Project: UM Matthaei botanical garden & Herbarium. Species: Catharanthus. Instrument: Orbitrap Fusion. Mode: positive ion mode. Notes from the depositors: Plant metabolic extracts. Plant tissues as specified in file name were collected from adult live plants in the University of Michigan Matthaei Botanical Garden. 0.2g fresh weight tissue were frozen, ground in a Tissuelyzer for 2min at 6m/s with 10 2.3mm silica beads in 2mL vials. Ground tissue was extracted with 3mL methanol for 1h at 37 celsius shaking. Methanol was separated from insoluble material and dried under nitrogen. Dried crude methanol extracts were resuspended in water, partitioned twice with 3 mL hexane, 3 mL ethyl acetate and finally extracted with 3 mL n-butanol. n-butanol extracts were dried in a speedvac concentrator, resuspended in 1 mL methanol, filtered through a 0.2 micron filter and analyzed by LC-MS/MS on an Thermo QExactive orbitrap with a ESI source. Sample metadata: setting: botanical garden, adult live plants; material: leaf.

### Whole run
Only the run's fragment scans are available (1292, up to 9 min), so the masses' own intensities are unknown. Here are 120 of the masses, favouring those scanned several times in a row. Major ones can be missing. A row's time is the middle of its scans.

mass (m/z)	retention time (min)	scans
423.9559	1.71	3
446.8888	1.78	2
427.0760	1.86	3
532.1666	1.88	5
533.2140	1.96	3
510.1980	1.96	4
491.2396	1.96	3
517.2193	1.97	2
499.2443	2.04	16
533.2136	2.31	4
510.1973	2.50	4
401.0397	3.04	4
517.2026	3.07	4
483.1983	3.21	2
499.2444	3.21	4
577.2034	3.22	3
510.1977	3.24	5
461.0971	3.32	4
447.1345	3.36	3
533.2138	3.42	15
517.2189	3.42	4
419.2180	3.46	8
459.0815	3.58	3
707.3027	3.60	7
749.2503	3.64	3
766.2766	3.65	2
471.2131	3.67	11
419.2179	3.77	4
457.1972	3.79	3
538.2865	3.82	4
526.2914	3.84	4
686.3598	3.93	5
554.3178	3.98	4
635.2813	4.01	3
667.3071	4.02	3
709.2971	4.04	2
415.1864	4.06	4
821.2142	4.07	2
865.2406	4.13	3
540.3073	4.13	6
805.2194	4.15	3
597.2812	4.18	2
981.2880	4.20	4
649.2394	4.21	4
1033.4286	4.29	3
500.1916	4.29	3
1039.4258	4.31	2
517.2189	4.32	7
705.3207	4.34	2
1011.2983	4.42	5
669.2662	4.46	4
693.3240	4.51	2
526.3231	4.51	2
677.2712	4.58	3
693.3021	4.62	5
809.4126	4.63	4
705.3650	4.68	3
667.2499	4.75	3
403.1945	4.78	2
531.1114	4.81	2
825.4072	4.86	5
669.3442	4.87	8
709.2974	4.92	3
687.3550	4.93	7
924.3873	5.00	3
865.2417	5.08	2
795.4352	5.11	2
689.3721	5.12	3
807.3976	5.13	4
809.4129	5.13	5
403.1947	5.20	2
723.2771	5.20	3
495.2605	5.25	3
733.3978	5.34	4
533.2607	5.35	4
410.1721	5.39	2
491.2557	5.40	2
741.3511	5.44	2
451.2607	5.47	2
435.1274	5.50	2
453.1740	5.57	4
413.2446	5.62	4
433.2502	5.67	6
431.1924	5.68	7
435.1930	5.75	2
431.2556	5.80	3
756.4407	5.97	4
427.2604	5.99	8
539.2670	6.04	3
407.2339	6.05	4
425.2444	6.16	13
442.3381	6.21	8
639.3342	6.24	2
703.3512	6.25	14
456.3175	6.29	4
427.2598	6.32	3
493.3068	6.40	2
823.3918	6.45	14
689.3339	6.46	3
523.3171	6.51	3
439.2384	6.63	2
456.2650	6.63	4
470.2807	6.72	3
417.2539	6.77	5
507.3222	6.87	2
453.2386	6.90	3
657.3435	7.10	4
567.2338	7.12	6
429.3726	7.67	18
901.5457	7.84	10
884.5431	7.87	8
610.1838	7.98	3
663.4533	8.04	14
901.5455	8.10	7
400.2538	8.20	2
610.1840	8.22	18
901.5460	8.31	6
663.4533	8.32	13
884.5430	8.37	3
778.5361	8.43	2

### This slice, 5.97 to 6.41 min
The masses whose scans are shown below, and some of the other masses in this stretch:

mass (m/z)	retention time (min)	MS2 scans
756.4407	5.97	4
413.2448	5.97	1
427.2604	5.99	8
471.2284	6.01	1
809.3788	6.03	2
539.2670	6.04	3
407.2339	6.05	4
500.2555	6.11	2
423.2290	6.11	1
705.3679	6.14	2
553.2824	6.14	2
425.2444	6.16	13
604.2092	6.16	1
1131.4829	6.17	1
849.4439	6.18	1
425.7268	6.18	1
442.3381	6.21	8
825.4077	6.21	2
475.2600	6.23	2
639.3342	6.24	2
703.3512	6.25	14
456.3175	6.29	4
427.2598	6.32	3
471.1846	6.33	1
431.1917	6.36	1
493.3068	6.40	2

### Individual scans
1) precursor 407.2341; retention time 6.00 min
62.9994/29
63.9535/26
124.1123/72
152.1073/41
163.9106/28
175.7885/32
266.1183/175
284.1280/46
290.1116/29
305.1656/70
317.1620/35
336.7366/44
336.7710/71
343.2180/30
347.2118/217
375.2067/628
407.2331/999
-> Tentative composition C25H31N2O3+. Estimated probability 0.58.
Peaks:
  124.1123 = C8H14N+
  152.1073 = C9H14NO+
  266.1183 = C17H16NO2+
  284.1280 = C17H18NO3+
  305.1656 = C20H21N2O+
  343.2180 = C24H27N2+ loss of CH2O2 + H2O
  347.2118 = C23H27N2O+ loss of C2H4O2
  375.2067 = C24H27N2O2+ loss of CH4O
  407.2331 = C25H31N2O3+ precursor

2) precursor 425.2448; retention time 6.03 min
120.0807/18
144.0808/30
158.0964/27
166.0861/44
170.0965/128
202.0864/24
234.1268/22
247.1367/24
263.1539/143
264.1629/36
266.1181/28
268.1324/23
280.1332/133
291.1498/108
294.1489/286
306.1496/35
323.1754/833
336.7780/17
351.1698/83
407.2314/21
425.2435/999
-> Ion C25H33N2O4+, likely [M+H]+ of C25H32N2O4; structure open. Estimated probability 0.81.
Peaks:
  166.0861 = C9H12NO2+
  170.0965 = C12H12N+
  263.1539 = C18H19N2+
  280.1332 = C18H18NO2+
  291.1498 = C19H19N2O+
  294.1489 = C19H20NO2+
  306.1496 = C20H20NO2+
  323.1754 = C20H23N2O2+
  351.1698 = C21H23N2O3+ loss of C4H10O
  425.2435 = C25H33N2O4+ precursor

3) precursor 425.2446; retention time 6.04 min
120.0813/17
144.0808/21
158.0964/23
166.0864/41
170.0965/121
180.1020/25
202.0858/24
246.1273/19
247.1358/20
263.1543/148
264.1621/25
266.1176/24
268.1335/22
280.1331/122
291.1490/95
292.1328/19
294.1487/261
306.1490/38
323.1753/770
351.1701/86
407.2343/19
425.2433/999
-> Ion C25H33N2O4+, likely [M+H]+ of C25H32N2O4; structure open. Estimated probability 0.81.
Peaks:
  166.0864 = C9H12NO2+
  170.0965 = C12H12N+
  263.1543 = C18H19N2+
  280.1331 = C18H18NO2+
  291.1490 = C19H19N2O+
  294.1487 = C19H20NO2+
  306.1490 = C20H20NO2+
  323.1753 = C20H23N2O2+
  351.1701 = C21H23N2O3+ loss of C4H10O
  425.2433 = C25H33N2O4+ precursor

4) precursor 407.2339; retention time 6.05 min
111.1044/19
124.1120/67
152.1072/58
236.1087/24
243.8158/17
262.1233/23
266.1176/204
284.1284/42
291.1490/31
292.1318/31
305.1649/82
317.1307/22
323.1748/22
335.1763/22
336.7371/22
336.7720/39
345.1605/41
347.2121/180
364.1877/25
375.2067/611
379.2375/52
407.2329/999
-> Tentative composition C25H31N2O3+. Estimated probability 0.58.
Peaks:
  124.1120 = C8H14N+
  152.1072 = C9H14NO+
  266.1176 = C17H16NO2+
  284.1284 = C17H18NO3+
  291.1490 = C19H19N2O+
  305.1649 = C20H21N2O+
  345.1605 = C22H21N2O2+
  347.2121 = C23H27N2O+ loss of C2H4O2
  375.2067 = C24H27N2O2+ loss of CH4O
  379.2375 = C24H31N2O2+ loss of CO
  407.2329 = C25H31N2O3+ precursor

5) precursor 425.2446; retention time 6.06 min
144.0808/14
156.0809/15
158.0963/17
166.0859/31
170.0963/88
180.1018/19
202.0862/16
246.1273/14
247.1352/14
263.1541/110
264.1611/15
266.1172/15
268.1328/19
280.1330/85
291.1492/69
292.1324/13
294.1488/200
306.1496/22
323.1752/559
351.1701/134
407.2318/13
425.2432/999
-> Ion C25H33N2O4+, likely [M+H]+ of C25H32N2O4; structure open. Estimated probability 0.81.
Peaks:
  166.0859 = C9H12NO2+
  170.0963 = C12H12N+
  263.1541 = C18H19N2+
  280.1330 = C18H18NO2+
  291.1492 = C19H19N2O+
  294.1488 = C19H20NO2+
  306.1496 = C20H20NO2+
  323.1752 = C20H23N2O2+
  351.1701 = C21H23N2O3+ loss of C4H10O
  425.2432 = C25H33N2O4+ precursor

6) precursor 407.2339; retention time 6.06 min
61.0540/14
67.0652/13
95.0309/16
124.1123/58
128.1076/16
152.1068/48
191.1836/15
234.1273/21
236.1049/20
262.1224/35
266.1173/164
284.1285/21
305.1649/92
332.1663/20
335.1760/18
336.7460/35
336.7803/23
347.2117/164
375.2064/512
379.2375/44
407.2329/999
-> Tentative composition C25H31N2O3+. Estimated probability 0.58.
Peaks:
  124.1123 = C8H14N+
  152.1068 = C9H14NO+
  234.1273 = C17H16N+
  262.1224 = C18H16NO+
  266.1173 = C17H16NO2+
  284.1285 = C17H18NO3+
  305.1649 = C20H21N2O+
  347.2117 = C23H27N2O+ loss of C2H4O2
  375.2064 = C24H27N2O2+ loss of CH4O
  379.2375 = C24H31N2O2+ loss of CO
  407.2329 = C25H31N2O3+ precursor

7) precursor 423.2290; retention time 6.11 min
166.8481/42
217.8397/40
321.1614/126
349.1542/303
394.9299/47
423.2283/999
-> Tentative composition C25H31N2O4+. Estimated probability 0.55.
Peaks:
  321.1614 = C20H21N2O2+
  349.1542 = C21H21N2O3+ loss of C4H10O
  423.2283 = C25H31N2O4+ precursor
Chance of each structure for C25H30N2O4 [M+H]+:
  Cc1nc2c(cc1C(OC(C)(C)C)C(=O)O)cc(-c1ccc3c(c1C)CCCO3)n2C, p=0.10
  other, p=0.90

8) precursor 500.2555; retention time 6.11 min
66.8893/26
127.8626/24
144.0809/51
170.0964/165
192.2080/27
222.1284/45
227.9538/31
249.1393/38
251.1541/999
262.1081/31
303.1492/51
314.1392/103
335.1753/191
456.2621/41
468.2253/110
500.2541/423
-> Ion formula C30H34N3O4+; adduct and structure open. Estimated probability 0.97.
Peaks:
  144.0809 = C10H10N+
  170.0964 = C12H12N+
  222.1284 = C16H16N+
  251.1541 = C17H19N2+
  303.1492 = C20H19N2O+
  314.1392 = C18H20NO4+
  335.1753 = C21H23N2O2+
  500.2541 = C30H34N3O4+ precursor

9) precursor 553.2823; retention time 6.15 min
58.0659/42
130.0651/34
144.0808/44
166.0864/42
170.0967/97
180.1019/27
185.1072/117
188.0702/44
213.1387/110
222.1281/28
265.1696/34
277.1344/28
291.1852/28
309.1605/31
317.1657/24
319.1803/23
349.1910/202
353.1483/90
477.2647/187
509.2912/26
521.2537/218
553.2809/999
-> Losses from the precursor: CO2 to 509.2912. Fragments with one fitting formula: 170.0967 C12H12N+, 144.0808 C10H10N+, 130.0651 C9H8N+, 58.0659 C3H8N+. Often a marker: 130.0651 (indole methylene); isomers are possible. No confident formula. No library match.

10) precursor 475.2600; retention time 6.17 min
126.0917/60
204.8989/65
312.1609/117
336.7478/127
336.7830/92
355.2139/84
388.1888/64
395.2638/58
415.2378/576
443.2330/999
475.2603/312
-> Tentative composition C29H35N2O4+. Estimated probability 0.83.
Peaks:
  126.0917 = C7H12NO+
  312.1609 = C19H22NO3+
  415.2378 = C27H31N2O2+ loss of C2H4O2
  443.2330 = C28H31N2O3+ loss of CH4O
  475.2603 = C29H35N2O4+ precursor

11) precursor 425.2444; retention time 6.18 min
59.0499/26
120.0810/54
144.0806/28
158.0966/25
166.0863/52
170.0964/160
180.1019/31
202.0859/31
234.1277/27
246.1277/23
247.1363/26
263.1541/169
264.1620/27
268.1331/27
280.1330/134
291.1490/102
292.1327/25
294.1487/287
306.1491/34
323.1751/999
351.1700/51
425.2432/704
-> Ion C25H33N2O4+, likely [M+H]+ of C25H32N2O4; structure open. Estimated probability 0.81.
Peaks:
  120.0810 = C8H10N+
  166.0863 = C9H12NO2+
  170.0964 = C12H12N+
  263.1541 = C18H19N2+
  280.1330 = C18H18NO2+
  291.1490 = C19H19N2O+
  294.1487 = C19H20NO2+
  323.1751 = C20H23N2O2+
  351.1700 = C21H23N2O3+ loss of C4H10O
  425.2432 = C25H33N2O4+ precursor

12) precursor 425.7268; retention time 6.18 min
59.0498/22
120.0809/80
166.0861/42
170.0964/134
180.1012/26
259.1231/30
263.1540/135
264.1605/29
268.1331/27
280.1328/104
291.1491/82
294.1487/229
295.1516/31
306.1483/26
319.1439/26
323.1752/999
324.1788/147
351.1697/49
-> Fragments with one fitting formula: 170.0964 C12H12N+, 120.0809 C8H10N+. No confident formula. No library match.

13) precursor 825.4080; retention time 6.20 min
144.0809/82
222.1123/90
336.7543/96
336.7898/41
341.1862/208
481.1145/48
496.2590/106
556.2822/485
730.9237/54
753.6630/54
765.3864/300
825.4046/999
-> Tentatively CCC(=O)CC1CN(C=O)CCc2c([nH]c3ccccc23)C(C(=O)OC)(c2cc3c(cc2OC)N(C)C2C(O)(C(=O)OC)C(OC(C)=O)C4(CC)C=CCN5CCC32C54)C1 (C46H56N4O10, [M+H]+). Estimated probability 0.53.
Peaks:
  144.0809 = C10H10N+
  222.1123 = C12H16NO3+
  341.1862 = C20H25N2O3+
  496.2590 = C31H34N3O3+
  556.2822 = C33H38N3O5+
  765.3864 = C44H53N4O8+ loss of C2H4O2
  825.4046 = C46H57N4O10+ precursor
Chance of each structure for C46H56N4O10 [M+H]+:
  CCC(=O)CC1CN(C=O)CCc2c([nH]c3ccccc23)C(C(=O)OC)(c2cc3c(cc2OC)N(C)C2C(O)(C(=O)OC)C(OC(C)=O)C4(CC)C=CCN5CCC32C54)C1, p=0.53
  CCC12C[N+]3([O-])CCc4c([nH]c5ccccc45)C(OC(C)=O)(c4cc5c(cc4OC)N(C)C4C(O)(C(=O)OC)C(OC(C)=O)C6(CC)C=CCN7CCC54C76)CC(C3)C1O2, p=0.06
  Vincristine, CCC1(O)CC2CN(CCc3c([nH]c4ccccc34)C(C(=O)OC)(c3cc4c(cc3OC)N(C=O)C3C(O)(C(=O)OC)C(OC(C)=O)C5(CC)C=CCN6CCC43C65)C2)C1, p=0.04
  CCC1(O)CC2CN(CCc3c([nH]c4ccccc34)C(C(=O)OC)(c3ccc4c(c3OC)N(C=O)C3C(O)(C(=O)OC)C(OC(C)=O)C5(CC)C=CCN6CCC43C65)C2)C1, p=0.04
  other, p=0.33

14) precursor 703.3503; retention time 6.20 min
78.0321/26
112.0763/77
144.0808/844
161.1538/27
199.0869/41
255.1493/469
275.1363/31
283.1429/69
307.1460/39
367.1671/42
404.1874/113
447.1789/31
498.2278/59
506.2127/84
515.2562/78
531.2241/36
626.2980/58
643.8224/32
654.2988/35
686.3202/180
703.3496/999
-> Ion C42H47N4O6+, likely [M+H]+ of C42H46N4O6; structure open. Estimated probability 0.85.
Peaks:
  112.0763 = C6H10NO+
  144.0808 = C10H10N+
  199.0869 = C12H11N2O+
  255.1493 = C16H19N2O+
  283.1429 = C17H19N2O2+
  307.1460 = C19H19N2O2+
  367.1671 = C21H23N2O4+
  404.1874 = C25H26NO4+
  498.2278 = C31H32NO5+
  531.2241 = C29H31N4O6+
  654.2988 = C41H40N3O5+
  686.3202 = C42H44N3O6+ loss of NH3
  703.3496 = C42H47N4O6+ precursor
Chance of each structure for C42H46N4O6 [M+H]+:
  CCC12C=CCN3CCC4(C(=C(C(=O)OC)C1)Nc1cc(O)c(C5C6OC6C67CCC8(Nc9ccccc9C89CCN5C69)C(C(=O)OC)C7)cc14)C32, p=0.08
  Melosuavine E, CCC12C=CCN3CCC4(C(=Nc5cc(O)c(C6C=CC7(CC)CC(C(=O)OC)C8=Nc9c(O)cccc9C89CCN6C79)cc54)C(C(=O)OC)C1)C32, p=0.06
  CCC12CC(C(=O)OC)=C3Nc4ccccc4C34CCN(C(c3ccc5c(c3)C36CCN7CC=CC8(CC3(C(=O)OC)C(O)(N5)C8C)C76)C3OC31)C42, p=0.04
  other, p=0.82

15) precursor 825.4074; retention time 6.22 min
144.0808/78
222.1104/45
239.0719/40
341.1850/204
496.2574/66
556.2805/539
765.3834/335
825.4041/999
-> [M+H]+ of C46H56N4O10; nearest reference CCC(=O)CC1CN(C=O)CCc2c([nH]c3ccccc23)C(C(=O)OC)(c2cc3c(cc2OC)N(C)C2C(O)(C(=O)OC)C(OC(C)=O)C4(CC)C=CCN5CCC32C54)C1, or a close isomer. Class: Plumeran-type alkaloids.
Peaks:
  144.0808 = C10H10N+
  341.1850 = C20H25N2O3+
  556.2805 = C33H38N3O5+
  765.3834 = C44H53N4O8+ loss of C2H4O2
  825.4041 = C46H57N4O10+ precursor

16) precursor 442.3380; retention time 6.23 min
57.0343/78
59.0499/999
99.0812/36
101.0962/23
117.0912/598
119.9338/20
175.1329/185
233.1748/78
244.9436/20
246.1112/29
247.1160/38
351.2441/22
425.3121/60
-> [M+NH4]+ of C21H44O8, probably PPG (7), CC(O)COC(C)COC(C)COC(C)COC(C)COC(C)COC(C)CO. Estimated probability 0.86. Class: Organooxygen compounds.
Peaks:
  57.0343 = C3H5O+
  59.0499 = C3H7O+
  117.0912 = C6H13O2+
  175.1329 = C9H19O3+
  233.1748 = C12H25O4+
  425.3121 = C21H45O8+ loss of NH3
Chance of each structure for C21H44O8 [M+NH4]+:
  PPG (7), CC(O)COC(C)COC(C)COC(C)COC(C)COC(C)COC(C)CO, p=0.86
  CC(O)COCC(C)OCC(C)OCC(C)OCC(C)OCC(C)OCC(C)O, p=0.03
  other, p=0.11

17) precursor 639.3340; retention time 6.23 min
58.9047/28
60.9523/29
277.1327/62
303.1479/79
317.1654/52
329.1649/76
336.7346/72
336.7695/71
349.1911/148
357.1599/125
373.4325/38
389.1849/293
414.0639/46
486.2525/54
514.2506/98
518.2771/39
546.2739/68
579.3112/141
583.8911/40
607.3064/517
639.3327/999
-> Tentative composition C31H52NaO12+. A better scan would help confirm this.

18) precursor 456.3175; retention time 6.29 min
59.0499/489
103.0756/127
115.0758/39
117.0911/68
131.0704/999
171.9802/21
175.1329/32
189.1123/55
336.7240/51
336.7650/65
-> Ion C21H46NO9+, likely [M+NH4]+ of C21H42O9; structure open. Estimated probability 0.99. Class: Organooxygen compounds.
Peaks:
  59.0499 = C3H7O+
  103.0756 = C5H11O2+
  117.0911 = C6H13O2+
  131.0704 = C6H11O3+
  189.1123 = C9H17O4+
Chance of each structure for C21H42O9 [M+NH4]+:
  CC(O)COC(C)COC(C)COC(C)COC(C)COC(C)COC(C)C(=O)O (in silico), p=0.15
  CC(O)COC(C)COC(C)COC(C)COC(C)COC(C)COCCC(=O)O, p=0.05
  other, p=0.80

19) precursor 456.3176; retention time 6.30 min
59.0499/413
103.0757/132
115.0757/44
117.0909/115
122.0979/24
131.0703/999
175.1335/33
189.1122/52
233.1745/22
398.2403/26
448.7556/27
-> Ion C21H46NO9+, likely [M+NH4]+ of C21H42O9; structure open. Estimated probability 0.99. Class: Organooxygen compounds.
Peaks:
  59.0499 = C3H7O+
  103.0757 = C5H11O2+
  115.0757 = C6H11O2+
  117.0909 = C6H13O2+
  131.0703 = C6H11O3+
  189.1122 = C9H17O4+
Chance of each structure for C21H42O9 [M+NH4]+:
  CC(O)COC(C)COC(C)COC(C)COC(C)COC(C)COC(C)C(=O)O (in silico), p=0.15
  CC(O)COC(C)COC(C)COC(C)COC(C)COC(C)COCCC(=O)O, p=0.05
  other, p=0.80

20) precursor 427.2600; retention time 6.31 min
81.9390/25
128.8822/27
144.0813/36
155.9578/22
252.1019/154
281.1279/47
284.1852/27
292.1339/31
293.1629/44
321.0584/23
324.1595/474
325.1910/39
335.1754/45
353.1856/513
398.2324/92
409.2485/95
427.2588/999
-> Ion C25H35N2O4+, likely [M+H]+ of C25H34N2O4; structure open. Estimated probability 0.98.
Peaks:
  144.0813 = C10H10N+
  252.1019 = C16H14NO2+
  281.1279 = C17H17N2O2+
  284.1852 = C15H26NO4+
  324.1595 = C20H22NO3+
  325.1910 = C20H25N2O2+
  353.1856 = C21H25N2O3+ loss of C4H10O
  398.2324 = C24H32NO4+ loss of CH3N
  409.2485 = C25H33N2O3+ loss of H2O
  427.2588 = C25H35N2O4+ precursor

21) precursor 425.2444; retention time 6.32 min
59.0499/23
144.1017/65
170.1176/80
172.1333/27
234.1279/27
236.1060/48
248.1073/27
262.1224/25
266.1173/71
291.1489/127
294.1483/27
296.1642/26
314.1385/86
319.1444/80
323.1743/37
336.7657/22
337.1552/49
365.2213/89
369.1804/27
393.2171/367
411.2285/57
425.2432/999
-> Ion C25H33N2O4+, likely [M+H]+ of C25H32N2O4; structure open. Estimated probability 0.92.
Peaks:
  59.0499 = C3H7O+
  144.1017 = C7H14NO2+
  170.1176 = C9H16NO2+
  172.1333 = C9H18NO2+
  234.1279 = C17H16N+
  236.1060 = C16H14NO+
  248.1073 = C17H14NO+
  262.1224 = C18H16NO+
  266.1173 = C17H16NO2+
  291.1489 = C19H19N2O+
  294.1483 = C19H20NO2+
  296.1642 = C19H22NO2+
  314.1385 = C18H20NO4+
  323.1743 = C20H23N2O2+
  337.1552 = C20H21N2O3+ loss of C5H12O
  365.2213 = C23H29N2O2+ loss of C2H4O2
  369.1804 = C21H25N2O4+ loss of C4H8
  393.2171 = C24H29N2O3+ loss of CH4O
  411.2285 = C24H31N2O4+ loss of CH2
  425.2432 = C25H33N2O4+ precursor

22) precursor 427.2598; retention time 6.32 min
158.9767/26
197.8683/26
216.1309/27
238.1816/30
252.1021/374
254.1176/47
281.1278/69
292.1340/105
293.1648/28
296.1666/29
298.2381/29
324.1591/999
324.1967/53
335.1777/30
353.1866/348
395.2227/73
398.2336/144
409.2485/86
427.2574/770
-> Ion C25H35N2O4+, likely [M+H]+ of C25H34N2O4; structure open. Estimated probability 0.99.
Peaks:
  252.1021 = C16H14NO2+
  254.1176 = C16H16NO2+
  281.1278 = C17H17N2O2+
  324.1591 = C20H22NO3+
  324.1967 = C21H26NO2+
  353.1866 = C21H25N2O3+ loss of C4H10O
  398.2336 = C24H32NO4+ loss of CH3N
  409.2485 = C25H33N2O3+ loss of H2O
  427.2574 = C25H35N2O4+ precursor

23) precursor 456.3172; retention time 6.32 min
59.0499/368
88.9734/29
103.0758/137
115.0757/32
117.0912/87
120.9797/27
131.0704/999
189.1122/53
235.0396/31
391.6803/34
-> Ion C21H46NO9+, likely [M+NH4]+ of C21H42O9; structure open. Estimated probability 0.99. Class: Organooxygen compounds.
Peaks:
  59.0499 = C3H7O+
  103.0758 = C5H11O2+
  117.0912 = C6H13O2+
  131.0704 = C6H11O3+
  189.1122 = C9H17O4+
Chance of each structure for C21H42O9 [M+NH4]+:
  CC(O)COC(C)COC(C)COC(C)COC(C)COC(C)COC(C)C(=O)O (in silico), p=0.15
  CC(O)COC(C)COC(C)COC(C)COC(C)COC(C)COCCC(=O)O, p=0.05
  other, p=0.80

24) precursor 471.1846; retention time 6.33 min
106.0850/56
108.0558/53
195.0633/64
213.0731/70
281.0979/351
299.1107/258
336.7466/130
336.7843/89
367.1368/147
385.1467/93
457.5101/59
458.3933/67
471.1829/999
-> Ion formula C20H32NaO11+; adduct and structure open. This ion alone may not settle the call.

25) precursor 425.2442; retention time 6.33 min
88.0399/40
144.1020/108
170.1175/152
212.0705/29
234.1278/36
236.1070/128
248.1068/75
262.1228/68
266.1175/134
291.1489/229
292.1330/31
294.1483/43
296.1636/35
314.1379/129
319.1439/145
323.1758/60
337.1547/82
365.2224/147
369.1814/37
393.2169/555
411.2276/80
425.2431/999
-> Ion C25H33N2O4+, likely [M+H]+ of C25H32N2O4; structure open. Estimated probability 0.92.
Peaks:
  88.0399 = C3H6NO2+
  144.1020 = C7H14NO2+
  170.1175 = C9H16NO2+
  212.0705 = C13H10NO2+
  234.1278 = C17H16N+
  236.1070 = C16H14NO+
  248.1068 = C17H14NO+
  262.1228 = C18H16NO+
  266.1175 = C17H16NO2+
  291.1489 = C19H19N2O+
  292.1330 = C19H18NO2+
  294.1483 = C19H20NO2+
  296.1636 = C19H22NO2+
  314.1379 = C18H20NO4+
  323.1758 = C20H23N2O2+
  337.1547 = C20H21N2O3+ loss of C5H12O
  365.2224 = C23H29N2O2+ loss of C2H4O2
  369.1814 = C21H25N2O4+ loss of C4H8
  393.2169 = C24H29N2O3+ loss of CH4O
  411.2276 = C24H31N2O4+ loss of CH2
  425.2431 = C25H33N2O4+ precursor

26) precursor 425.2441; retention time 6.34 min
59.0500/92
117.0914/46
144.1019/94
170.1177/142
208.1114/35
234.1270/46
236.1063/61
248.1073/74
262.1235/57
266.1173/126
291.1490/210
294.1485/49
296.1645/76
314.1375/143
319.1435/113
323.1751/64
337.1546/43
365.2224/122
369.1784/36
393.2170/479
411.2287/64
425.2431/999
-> Ion C25H33N2O4+, likely [M+H]+ of C25H32N2O4; structure open. Estimated probability 0.92.
Peaks:
  59.0500 = C3H7O+
  117.0914 = C6H13O2+
  144.1019 = C7H14NO2+
  170.1177 = C9H16NO2+
  208.1114 = C15H14N+
  234.1270 = C17H16N+
  236.1063 = C16H14NO+
  248.1073 = C17H14NO+
  262.1235 = C18H16NO+
  266.1173 = C17H16NO2+
  291.1490 = C19H19N2O+
  294.1485 = C19H20NO2+
  296.1645 = C19H22NO2+
  314.1375 = C18H20NO4+
  323.1751 = C20H23N2O2+
  337.1546 = C20H21N2O3+ loss of C5H12O
  365.2224 = C23H29N2O2+ loss of C2H4O2
  393.2170 = C24H29N2O3+ loss of CH4O
  411.2287 = C24H31N2O4+ loss of CH2
  425.2431 = C25H33N2O4+ precursor

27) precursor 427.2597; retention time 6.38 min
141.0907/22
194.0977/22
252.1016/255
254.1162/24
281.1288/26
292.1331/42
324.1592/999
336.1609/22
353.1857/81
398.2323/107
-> Ion C25H35N2O4+, likely [M+H]+ of C25H34N2O4; structure open. Estimated probability 0.98.
Peaks:
  252.1016 = C16H14NO2+
  324.1592 = C20H22NO3+
  353.1857 = C21H25N2O3+ loss of C4H10O
  398.2323 = C24H32NO4+ loss of CH3N

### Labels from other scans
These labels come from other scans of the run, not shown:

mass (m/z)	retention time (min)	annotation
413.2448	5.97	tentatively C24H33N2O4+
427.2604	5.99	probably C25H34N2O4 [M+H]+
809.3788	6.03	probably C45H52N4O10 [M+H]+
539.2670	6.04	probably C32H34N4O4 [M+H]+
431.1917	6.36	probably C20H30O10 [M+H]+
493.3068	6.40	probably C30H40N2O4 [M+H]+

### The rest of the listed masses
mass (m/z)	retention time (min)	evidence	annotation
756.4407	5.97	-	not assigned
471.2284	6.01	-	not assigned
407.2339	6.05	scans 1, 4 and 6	tentatively C25H31N2O3+
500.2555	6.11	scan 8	C30H34N3O4+
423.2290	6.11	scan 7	tentatively C25H31N2O4+
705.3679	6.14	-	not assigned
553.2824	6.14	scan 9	not assigned
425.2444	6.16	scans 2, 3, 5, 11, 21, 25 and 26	probably C25H32N2O4 [M+H]+
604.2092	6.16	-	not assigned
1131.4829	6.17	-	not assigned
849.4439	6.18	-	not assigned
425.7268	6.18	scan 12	not assigned
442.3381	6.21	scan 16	likely PPG (7), C21H44O8 [M+NH4]+, usually a lab contaminant
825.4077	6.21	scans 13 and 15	tentatively CCC(=O)CC1CN(C=O)CCc2c([nH]c3ccccc23)C(C(=O)OC)(c2cc3c(cc2OC)N(C)C2C(O)(C(=O)OC)C(OC(C)=O)C4(CC)C=CCN5CCC32C54)C1, C46H56N4O10 [M+H]+
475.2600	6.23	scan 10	tentatively C29H35N2O4+
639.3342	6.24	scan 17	tentatively C31H52NaO12+
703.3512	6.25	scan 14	probably C42H46N4O6 [M+H]+
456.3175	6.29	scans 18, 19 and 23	probably C21H42O9 [M+NH4]+
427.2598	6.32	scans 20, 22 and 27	probably C25H34N2O4 [M+H]+
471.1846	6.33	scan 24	probably C20H32NaO11+